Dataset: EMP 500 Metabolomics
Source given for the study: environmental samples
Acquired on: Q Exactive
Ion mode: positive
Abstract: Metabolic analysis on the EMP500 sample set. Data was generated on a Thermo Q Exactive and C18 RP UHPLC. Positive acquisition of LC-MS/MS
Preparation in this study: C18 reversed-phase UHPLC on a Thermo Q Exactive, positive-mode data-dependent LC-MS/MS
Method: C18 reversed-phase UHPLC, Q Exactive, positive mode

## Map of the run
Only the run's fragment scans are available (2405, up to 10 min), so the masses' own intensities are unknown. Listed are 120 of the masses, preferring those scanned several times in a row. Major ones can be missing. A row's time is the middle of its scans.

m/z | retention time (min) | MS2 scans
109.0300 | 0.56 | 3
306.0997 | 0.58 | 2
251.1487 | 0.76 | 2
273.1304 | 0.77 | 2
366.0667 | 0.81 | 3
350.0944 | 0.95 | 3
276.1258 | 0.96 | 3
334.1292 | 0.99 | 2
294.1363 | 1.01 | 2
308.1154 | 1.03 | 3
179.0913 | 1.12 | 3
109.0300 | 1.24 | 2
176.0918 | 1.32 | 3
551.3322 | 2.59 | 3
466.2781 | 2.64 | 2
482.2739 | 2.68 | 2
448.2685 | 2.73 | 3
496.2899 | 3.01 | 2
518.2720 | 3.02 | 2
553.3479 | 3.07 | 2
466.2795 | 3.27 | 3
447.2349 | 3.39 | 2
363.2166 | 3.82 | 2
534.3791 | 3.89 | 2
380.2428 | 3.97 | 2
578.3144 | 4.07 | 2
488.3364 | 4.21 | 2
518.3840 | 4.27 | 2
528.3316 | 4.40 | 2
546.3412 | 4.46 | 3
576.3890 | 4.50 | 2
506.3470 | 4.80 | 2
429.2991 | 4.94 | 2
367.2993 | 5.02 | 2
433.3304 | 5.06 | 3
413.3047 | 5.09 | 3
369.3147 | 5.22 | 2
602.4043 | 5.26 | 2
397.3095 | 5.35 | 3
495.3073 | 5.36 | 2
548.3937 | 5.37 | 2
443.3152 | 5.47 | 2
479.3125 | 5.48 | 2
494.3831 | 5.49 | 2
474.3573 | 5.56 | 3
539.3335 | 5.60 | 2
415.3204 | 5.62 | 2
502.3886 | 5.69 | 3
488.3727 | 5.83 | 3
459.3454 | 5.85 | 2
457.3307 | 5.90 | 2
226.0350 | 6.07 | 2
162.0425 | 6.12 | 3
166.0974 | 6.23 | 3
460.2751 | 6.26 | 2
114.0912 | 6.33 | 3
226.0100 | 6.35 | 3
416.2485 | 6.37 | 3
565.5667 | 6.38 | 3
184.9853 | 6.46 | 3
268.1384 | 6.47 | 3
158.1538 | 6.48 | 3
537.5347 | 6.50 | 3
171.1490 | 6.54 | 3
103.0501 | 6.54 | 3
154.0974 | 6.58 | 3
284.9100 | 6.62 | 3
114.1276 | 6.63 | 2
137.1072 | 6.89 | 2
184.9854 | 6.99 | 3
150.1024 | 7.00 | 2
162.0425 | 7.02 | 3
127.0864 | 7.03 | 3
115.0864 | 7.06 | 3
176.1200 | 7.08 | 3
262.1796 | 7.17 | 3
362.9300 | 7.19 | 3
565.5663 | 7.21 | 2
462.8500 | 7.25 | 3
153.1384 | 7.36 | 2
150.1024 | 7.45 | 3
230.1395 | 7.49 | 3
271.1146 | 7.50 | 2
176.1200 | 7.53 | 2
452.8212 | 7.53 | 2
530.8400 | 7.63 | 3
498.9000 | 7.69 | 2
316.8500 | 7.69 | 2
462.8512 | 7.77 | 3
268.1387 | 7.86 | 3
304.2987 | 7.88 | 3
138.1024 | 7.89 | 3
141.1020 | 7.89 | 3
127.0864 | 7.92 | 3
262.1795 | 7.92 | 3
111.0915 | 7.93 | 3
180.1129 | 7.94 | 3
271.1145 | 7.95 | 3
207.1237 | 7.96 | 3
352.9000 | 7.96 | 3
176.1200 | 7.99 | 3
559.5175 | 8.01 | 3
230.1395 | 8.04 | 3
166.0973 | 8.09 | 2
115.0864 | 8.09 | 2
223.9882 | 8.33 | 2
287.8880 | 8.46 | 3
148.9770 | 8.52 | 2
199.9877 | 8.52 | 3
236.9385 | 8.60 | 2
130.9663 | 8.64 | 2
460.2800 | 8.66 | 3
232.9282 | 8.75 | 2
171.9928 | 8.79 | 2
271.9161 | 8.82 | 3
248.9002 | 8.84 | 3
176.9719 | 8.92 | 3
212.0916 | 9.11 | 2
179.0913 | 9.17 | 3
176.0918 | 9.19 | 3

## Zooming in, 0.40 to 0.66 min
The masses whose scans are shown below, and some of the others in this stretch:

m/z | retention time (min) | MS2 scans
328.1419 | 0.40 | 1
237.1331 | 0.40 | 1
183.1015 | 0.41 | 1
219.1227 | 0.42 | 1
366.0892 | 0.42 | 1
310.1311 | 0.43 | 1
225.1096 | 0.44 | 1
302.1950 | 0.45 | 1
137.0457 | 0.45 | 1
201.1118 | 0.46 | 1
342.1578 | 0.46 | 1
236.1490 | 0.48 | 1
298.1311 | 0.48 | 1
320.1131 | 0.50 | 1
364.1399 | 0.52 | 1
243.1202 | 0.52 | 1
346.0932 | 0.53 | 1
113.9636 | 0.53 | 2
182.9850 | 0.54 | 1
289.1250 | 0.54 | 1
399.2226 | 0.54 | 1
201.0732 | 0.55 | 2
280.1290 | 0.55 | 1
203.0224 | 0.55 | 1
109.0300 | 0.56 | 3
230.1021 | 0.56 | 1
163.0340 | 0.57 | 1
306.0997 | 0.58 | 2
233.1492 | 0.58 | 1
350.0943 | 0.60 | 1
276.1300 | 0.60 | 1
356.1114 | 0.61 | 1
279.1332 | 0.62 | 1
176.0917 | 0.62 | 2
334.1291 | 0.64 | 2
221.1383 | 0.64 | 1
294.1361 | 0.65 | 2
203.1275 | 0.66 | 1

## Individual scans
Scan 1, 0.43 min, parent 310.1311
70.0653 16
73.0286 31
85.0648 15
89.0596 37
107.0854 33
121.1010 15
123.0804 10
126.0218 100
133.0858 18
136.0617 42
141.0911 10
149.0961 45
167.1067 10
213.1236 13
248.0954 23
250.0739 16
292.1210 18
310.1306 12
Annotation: Ion formula C12H24NO6S+; adduct and structure open. This ion alone may not settle the call.
Fragment ions: 310.1306 precursor; 292.1210 C12H22NO5S+ loss of H2O; 250.0739 C9H16NO5S+ loss of C3H8O; 248.0954 C10H18NO4S+ loss of C2H6O2; 167.1067 C10H15O2+; 149.0961 C10H13O+; 141.0911 C8H13O2+ loss of C4H11NO4S; 133.0858 C6H13O3+ loss of C6H11NO3S; 126.0218 C2H8NO3S+ loss of C10H16O3; 123.0804 C8H11O+; 121.1010 C9H13+; 107.0854 C8H11+; 89.0596 C4H9O2+; 85.0648 C5H9O+; 73.0286 C3H5O2+; 70.0653 C4H8N+

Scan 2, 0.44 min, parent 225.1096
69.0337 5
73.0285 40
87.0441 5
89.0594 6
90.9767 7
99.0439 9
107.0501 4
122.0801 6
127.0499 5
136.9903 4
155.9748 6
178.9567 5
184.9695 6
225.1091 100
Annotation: Ion formula probably C10H18NaO4+. This ion alone may not settle the call.
Fragment ions: 225.1091 precursor; 107.0501 C7H7O+; 99.0439 C5H7O2+ loss of C5H11NaO2; 89.0594 C4H9O2+ loss of C6H9NaO2; 87.0441 C4H7O2+ loss of C6H11NaO2; 73.0285 C3H5O2+ loss of C7H13NaO2; 69.0337 C4H5O+ loss of C6H13NaO3

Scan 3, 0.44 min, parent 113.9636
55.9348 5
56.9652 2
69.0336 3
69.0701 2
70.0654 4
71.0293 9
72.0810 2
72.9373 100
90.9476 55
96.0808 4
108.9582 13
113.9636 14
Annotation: Reads as iron adduct ion (FeC2H4NO+).

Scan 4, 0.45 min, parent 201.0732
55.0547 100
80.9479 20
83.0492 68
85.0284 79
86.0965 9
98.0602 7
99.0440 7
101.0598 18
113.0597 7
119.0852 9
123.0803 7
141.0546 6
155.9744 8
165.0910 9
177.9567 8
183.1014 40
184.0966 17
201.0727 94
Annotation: Ion C7H14NaO5+, likely [M+Na]+ of C7H14O5; structure open. This ion alone may not settle the call.
Fragment ions: 201.0727 precursor; 141.0546 C7H9O3+; 113.0597 C6H9O2+; 101.0598 C5H9O2+ loss of C2H5NaO3; 99.0440 C5H7O2+; 85.0284 C4H5O2+; 83.0492 C5H7O+; 55.0547 C4H7+ loss of C3H7NaO5

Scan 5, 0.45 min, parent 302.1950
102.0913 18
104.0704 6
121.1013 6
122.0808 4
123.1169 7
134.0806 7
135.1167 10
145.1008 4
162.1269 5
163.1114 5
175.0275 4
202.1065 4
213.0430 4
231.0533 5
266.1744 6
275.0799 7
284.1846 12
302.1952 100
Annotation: Ion formula probably C15H28NO5+.
Fragment ions: 302.1952 precursor; 284.1846 C15H26NO4+ loss of H2O; 266.1744 C15H24NO3+ loss of 2 H2O; 202.1065 C9H16NO4+ loss of C6H12O; 163.1114 C11H15O+; 162.1269 C11H16N+; 145.1008 C11H13+; 135.1167 C10H15+ loss of C5H13NO5; 134.0806 C5H12NO3+ loss of C10H16O2; 123.1169 C9H15+ loss of C6H13NO5; 122.0808 C4H12NO3+ loss of C11H16O2; 121.1013 C9H13+ loss of C6H15NO5; 104.0704 C4H10NO2+ loss of C11H18O3; 102.0913 C5H12NO+

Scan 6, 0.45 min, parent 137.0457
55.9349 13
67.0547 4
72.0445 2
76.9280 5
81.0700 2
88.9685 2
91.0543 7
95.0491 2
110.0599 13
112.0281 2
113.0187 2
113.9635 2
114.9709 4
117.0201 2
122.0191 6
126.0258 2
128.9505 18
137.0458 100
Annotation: Ion formula probably C5H5N4O+. A better scan would help confirm this.

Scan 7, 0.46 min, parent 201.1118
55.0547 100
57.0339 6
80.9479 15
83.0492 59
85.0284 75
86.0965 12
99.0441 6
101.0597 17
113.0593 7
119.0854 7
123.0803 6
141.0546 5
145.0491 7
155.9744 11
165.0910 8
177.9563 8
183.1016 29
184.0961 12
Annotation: Level 4: C10H17O4+.
Fragment ions: 183.1016 C10H15O3+ loss of H2O; 165.0910 C10H13O2+ loss of 2 H2O; 145.0491 C6H9O4+ loss of C4H8; 141.0546 C7H9O3+ loss of C3H8O; 123.0803 C8H11O+ loss of C2H6O3; 119.0854 C9H11+; 113.0593 C6H9O2+ loss of C4H8O2; 101.0597 C5H9O2+ loss of C5H8O2; 99.0441 C5H7O2+ loss of C5H10O2; 85.0284 C4H5O2+ loss of C6H12O2; 83.0492 C5H7O+ loss of C5H10O3; 57.0339 C3H5O+ loss of C7H12O3; 55.0547 C4H7+ loss of C6H10O4

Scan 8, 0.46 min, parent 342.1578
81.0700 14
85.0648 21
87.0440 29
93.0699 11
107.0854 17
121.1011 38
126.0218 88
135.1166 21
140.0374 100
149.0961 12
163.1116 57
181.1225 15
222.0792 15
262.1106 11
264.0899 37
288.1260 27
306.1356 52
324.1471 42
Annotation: Ion C13H28NO7S+, likely [M+H]+ of C13H27NO7S; structure open.
Fragment ions: 324.1471 C13H26NO6S+ loss of H2O; 306.1356 C13H24NO5S+ loss of 2 H2O; 288.1260 C13H22NO4S+ loss of 3 H2O; 264.0899 C10H18NO5S+; 262.1106 C11H20NO4S+; 222.0792 C8H16NO4S+ loss of C5H12O3; 181.1225 C11H17O2+; 163.1116 C11H15O+; 149.0961 C10H13O+; 140.0374 C3H10NO3S+; 135.1166 C10H15+; 126.0218 C2H8NO3S+; 121.1011 C9H13+; 107.0854 C8H11+; 93.0699 C7H9+; 87.0440 C4H7O2+; 85.0648 C5H9O+; 81.0700 C6H9+

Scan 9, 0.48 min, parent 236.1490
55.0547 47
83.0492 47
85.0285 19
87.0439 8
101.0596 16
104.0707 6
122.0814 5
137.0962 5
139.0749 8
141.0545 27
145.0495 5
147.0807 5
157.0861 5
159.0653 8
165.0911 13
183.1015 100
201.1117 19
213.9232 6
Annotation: Ion formula C10H22NO5+; adduct and structure open.
Fragment ions: 201.1117 C10H17O4+ loss of H2O + NH3; 183.1015 C10H15O3+ loss of 2 H2O + NH3; 165.0911 C10H13O2+; 159.0653 C7H11O4+; 157.0861 C8H13O3+; 147.0807 C10H11O+; 141.0545 C7H9O3+; 139.0749 C8H11O2+; 137.0962 C9H13O+; 101.0596 C5H9O2+ loss of C5H13NO3; 87.0439 C4H7O2+ loss of C6H15NO3; 85.0285 C4H5O2+; 83.0492 C5H7O+; 55.0547 C4H7+ loss of C6H15NO5

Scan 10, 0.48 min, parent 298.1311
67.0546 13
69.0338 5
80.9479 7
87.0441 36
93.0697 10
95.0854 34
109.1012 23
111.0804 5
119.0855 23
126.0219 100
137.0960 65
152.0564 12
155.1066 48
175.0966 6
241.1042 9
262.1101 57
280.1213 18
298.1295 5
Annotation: Ion C11H24NO6S+, likely [M+H]+ of C11H23NO6S; structure open.
Fragment ions: 298.1295 precursor; 280.1213 C11H22NO5S+ loss of H2O; 262.1101 C11H20NO4S+ loss of 2 H2O; 175.0966 C8H15O4+ loss of C3H9NO2S; 155.1066 C9H15O2+; 137.0960 C9H13O+; 126.0219 C2H8NO3S+ loss of C9H16O3; 119.0855 C9H11+; 111.0804 C7H11O+; 109.1012 C8H13+; 95.0854 C7H11+; 93.0697 C7H9+; 87.0441 C4H7O2+; 69.0338 C4H5O+; 67.0546 C5H7+

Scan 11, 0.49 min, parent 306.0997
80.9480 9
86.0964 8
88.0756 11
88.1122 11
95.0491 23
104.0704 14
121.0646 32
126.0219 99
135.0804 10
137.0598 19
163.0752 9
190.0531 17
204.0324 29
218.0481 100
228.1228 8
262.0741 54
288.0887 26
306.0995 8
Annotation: Ion formula probably C12H20NO6S+.
Fragment ions: 306.0995 precursor; 288.0887 C12H18NO5S+ loss of H2O; 262.0741 C10H16NO5S+ loss of C2H4O; 228.1228 C11H18NO4+ loss of CH2O2S; 218.0481 C8H12NO4S+ loss of C4H8O2; 204.0324 C7H10NO4S+ loss of C5H10O2; 190.0531 C7H12NO3S+ loss of C5H8O3; 163.0752 C10H11O2+; 137.0598 C8H9O2+ loss of C4H11NO4S; 135.0804 C9H11O+ loss of C3H9NO5S; 126.0219 C2H8NO3S+ loss of C10H12O3; 121.0646 C8H9O+ loss of C4H11NO5S; 104.0704 C4H10NO2+; 95.0491 C6H7O+; 88.1122 C5H14N+; 88.0756 C4H10NO+; 86.0964 C5H12N+

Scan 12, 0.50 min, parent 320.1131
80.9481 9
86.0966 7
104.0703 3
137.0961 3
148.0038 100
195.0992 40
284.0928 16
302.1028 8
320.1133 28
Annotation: Appears at about the same time as scan 10, and the two masses fit one molecule, C11H23NO6S, as [M+H]+ there and [M+Na]+ here. So this ion is probably C11H23NNaO6S+.
Fragment ions: 320.1133 precursor; 302.1028 C11H21NNaO5S+ loss of H2O; 195.0992 C9H16NaO3+ loss of C2H7NO3S; 86.0966 C5H12N+

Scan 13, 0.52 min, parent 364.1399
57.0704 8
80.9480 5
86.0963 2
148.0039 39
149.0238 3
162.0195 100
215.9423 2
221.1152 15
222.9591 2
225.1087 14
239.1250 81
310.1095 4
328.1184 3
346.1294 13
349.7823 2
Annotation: Comes out with scan 8, and the two masses fit one molecule, C13H27NO7S, as [M+H]+ there and [M+Na]+ here. That would make the ion C13H27NNaO7S+.
Fragment ions: 346.1294 C13H25NNaO6S+ loss of H2O; 239.1250 C11H20NaO4+ loss of C2H7NO3S; 225.1087 C10H18NaO4+ loss of C3H9NO3S; 57.0704 C4H9+

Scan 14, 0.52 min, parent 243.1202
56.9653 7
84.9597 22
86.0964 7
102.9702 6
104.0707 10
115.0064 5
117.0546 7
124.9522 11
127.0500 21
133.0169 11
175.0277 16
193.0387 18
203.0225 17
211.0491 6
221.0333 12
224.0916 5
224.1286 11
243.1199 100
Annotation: Small ions: 117.0546 C5H9O3+, 104.0707 C4H10NO2+, 86.0964 C5H12N+.

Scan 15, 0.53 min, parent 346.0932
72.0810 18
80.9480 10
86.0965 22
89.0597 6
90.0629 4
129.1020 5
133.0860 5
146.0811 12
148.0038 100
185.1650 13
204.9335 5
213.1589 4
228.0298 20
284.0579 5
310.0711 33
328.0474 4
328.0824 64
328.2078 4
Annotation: Precursor loses H2O to 328.0824. Small ions: 146.0811 C6H12NO3+, 133.0860 C6H13O3+, 89.0597 C4H9O2+, 86.0965 C5H12N+, 72.0810 C4H10N+. Formula candidates: C12H21NNaO7S+, score 0.33.

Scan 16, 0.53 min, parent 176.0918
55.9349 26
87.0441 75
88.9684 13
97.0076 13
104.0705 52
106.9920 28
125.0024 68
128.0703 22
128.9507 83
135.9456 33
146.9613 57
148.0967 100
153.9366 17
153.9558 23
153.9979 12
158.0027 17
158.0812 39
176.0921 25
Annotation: Ion formula probably C7H14NO4+. Much of the strong signal is not assigned to this ion.

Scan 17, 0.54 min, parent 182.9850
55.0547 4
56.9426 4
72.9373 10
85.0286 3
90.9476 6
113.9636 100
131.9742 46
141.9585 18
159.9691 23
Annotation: Reads as inorganic or metal-containing ion.

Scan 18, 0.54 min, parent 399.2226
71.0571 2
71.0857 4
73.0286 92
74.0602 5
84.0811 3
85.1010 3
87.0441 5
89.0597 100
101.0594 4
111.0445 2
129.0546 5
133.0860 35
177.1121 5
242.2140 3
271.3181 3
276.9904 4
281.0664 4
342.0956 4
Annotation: Ion C17H35O10+, likely [M+H]+ of C17H34O10; structure open.
Fragment ions: 177.1121 C8H17O4+; 133.0860 C6H13O3+; 129.0546 C6H9O3+; 101.0594 C5H9O2+; 89.0597 C4H9O2+; 87.0441 C4H7O2+; 73.0286 C3H5O2+
Ranked candidates for C17H34O10 [M+H]+: O=COCCOCCOCCOCCOCCOCCOCCOCCO (in silico) (0.17); O=C(O)CCOCCOCCOCCOCCOCCOCCOCCO (0.15); not listed (0.68)

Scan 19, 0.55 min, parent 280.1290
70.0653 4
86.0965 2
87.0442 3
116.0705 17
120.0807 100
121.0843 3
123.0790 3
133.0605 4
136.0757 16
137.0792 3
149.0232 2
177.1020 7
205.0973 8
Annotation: Likely Phe-Gly-Gly, NC(Cc1ccccc1)C(=O)NCC(=O)NCC(=O)O or a close isomer (C13H17N3O4, [M+H]+).
Fragment ions: 205.0973 C11H13N2O2+ loss of C2H5NO2; 177.1020 C10H13N2O+ loss of C3H5NO3; 136.0757 C8H10NO+ loss of C5H8N2O3; 133.0605 C4H9N2O3+ loss of C9H9NO; 120.0807 C8H10N+ loss of C5H8N2O4; 116.0705 C5H10NO2+ loss of C8H8N2O2; 70.0653 C4H8N+

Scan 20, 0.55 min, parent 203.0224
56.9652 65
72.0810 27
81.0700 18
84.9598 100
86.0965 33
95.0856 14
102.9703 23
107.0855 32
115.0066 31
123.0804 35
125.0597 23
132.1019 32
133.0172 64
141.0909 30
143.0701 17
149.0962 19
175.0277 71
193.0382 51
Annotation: Reads as calcium adduct ion (CaC6H11O5+).

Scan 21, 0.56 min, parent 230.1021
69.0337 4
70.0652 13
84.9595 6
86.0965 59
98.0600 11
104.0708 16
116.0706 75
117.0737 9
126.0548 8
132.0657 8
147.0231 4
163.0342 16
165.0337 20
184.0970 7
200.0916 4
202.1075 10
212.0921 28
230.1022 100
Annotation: Ion formula C10H16NO5+; adduct and structure open.
Fragment ions: 230.1022 precursor; 212.0921 C10H14NO4+ loss of H2O; 202.1075 C9H16NO4+ loss of CO; 200.0916 C9H14NO4+ loss of CH2O; 184.0970 C9H14NO3+ loss of CH2O2; 132.0657 C5H10NO3+ loss of C5H6O2; 126.0548 C6H8NO2+ loss of C4H8O3; 116.0706 C5H10NO2+ loss of C5H6O3; 104.0708 C4H10NO2+ loss of C6H6O3; 98.0600 C5H8NO+ loss of C5H8O4; 86.0965 C5H12N+ loss of C5H4O5; 70.0652 C4H8N+ loss of C6H8O5; 69.0337 C4H5O+ loss of C6H11NO4

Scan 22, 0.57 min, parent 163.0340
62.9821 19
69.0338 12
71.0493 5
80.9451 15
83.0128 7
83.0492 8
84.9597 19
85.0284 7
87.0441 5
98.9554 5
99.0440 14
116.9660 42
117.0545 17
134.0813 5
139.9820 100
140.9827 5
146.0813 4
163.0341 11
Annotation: Reads as inorganic or metal-containing ion. A better scan would help confirm this.

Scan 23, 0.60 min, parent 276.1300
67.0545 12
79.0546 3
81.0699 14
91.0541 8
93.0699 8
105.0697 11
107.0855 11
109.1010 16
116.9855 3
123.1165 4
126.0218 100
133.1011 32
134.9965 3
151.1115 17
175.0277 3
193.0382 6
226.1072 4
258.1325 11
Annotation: Small ions: 109.1010 C8H13+, 107.0855 C8H11+, 105.0697 C8H9+, 93.0699 C7H9+, 91.0541 C7H7+, 81.0699 C6H9+, 67.0545 C5H7+.

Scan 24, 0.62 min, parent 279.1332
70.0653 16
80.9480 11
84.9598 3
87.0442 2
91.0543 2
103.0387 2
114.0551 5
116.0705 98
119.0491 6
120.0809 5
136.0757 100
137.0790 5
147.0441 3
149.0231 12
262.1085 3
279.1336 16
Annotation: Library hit: tyrosyl-proline; C14H18N2O4; [M+H]+; NC(Cc1ccc(O)cc1)C(=O)N1CCCC1C(=O)O. Class: Organic acids and derivatives > Carboxylic acids and derivatives.
Fragment ions: 279.1336 precursor; 262.1085 C14H16NO4+ loss of NH3; 149.0231 C8H5O3+ loss of C6H14N2O; 147.0441 C9H7O2+ loss of C5H12N2O2; 136.0757 C8H10NO+ tyrosine immonium; 119.0491 C8H7O+ loss of C6H12N2O3; 116.0705 C5H10NO2+ loss of C9H9NO2; 114.0551 C5H8NO2+ loss of C9H11NO2; 91.0543 C7H7+ benzyl/tropylium; 70.0653 C4H8N+ pyrrolinium (proline/pyrrolidine immonium)

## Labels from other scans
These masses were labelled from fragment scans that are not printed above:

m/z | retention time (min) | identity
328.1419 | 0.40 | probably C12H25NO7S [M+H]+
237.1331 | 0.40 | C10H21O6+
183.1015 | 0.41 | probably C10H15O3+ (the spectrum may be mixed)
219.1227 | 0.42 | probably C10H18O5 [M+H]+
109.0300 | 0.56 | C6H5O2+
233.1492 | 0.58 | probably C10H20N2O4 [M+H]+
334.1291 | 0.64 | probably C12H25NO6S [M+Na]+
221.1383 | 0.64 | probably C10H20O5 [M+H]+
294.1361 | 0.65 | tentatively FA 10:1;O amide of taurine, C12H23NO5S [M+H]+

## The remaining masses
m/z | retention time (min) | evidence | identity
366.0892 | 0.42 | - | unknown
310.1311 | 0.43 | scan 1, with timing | probably [M+H-H2O]+ of the molecule that gives 328.1419 (C12H25NO7S)
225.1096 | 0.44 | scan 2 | tentatively C10H18NaO4+
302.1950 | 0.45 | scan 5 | tentatively C15H28NO5+
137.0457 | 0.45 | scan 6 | tentatively C5H5N4O+
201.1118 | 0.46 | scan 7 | C10H17O4+
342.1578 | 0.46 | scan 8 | probably C13H27NO7S [M+H]+
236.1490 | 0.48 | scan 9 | C10H22NO5+
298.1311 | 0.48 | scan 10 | probably C11H23NO6S [M+H]+
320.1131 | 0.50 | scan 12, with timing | probably [M+Na]+ of the molecule that gives 298.1311 (C11H23NO6S)
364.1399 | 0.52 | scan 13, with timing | probably [M+Na]+ of the molecule that gives 342.1578 (C13H27NO7S)
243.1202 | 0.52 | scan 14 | unknown
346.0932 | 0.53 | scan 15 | unknown
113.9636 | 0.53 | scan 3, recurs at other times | probably an iron adduct ion (perhaps background, or a peak's tail)
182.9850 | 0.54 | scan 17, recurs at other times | probably an inorganic or metal-containing ion (perhaps background, or a peak's tail)
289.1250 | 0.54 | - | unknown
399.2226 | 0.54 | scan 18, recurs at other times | probably C17H34O10 [M+H]+ (perhaps background, or a peak's tail)
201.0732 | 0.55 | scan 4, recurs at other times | probably C7H14O5 [M+Na]+ (perhaps background, or a peak's tail)
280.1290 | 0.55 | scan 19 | likely Phe-Gly-Gly or an isomer, C13H17N3O4 [M+H]+
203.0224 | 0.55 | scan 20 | probably a calcium adduct ion
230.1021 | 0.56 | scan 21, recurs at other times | C10H16NO5+ (perhaps background, or a peak's tail)
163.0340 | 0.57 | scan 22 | probably an inorganic or metal-containing ion
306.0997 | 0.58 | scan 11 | tentatively C12H20NO6S+
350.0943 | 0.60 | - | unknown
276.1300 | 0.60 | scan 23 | unknown
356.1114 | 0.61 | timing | probably [M+2Na-H]+ of the molecule that gives 334.1291 (C12H25NO6S)
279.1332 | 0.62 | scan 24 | putatively tyrosyl-proline, C14H18N2O4 [M+H]+
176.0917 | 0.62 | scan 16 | tentatively C7H14NO4+ (the spectrum may be mixed)
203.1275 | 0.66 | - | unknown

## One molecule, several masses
- At 0.40 min, 2 masses probably come from one molecule, C12H25NO7S: 328.1419 [M+H]+ and 310.1311 [M+H-H2O]+.
- At 0.46 min, 2 masses probably come from one molecule, C13H27NO7S: 342.1578 [M+H]+ and 364.1399 [M+Na]+.
- At 0.48 min, 2 masses probably come from one molecule, C11H23NO6S: 298.1311 [M+H]+ and 320.1131 [M+Na]+.
- At 0.64 min, 2 masses probably come from one molecule, C12H25NO6S: 334.1291 [M+Na]+ and 356.1114 [M+2Na-H]+.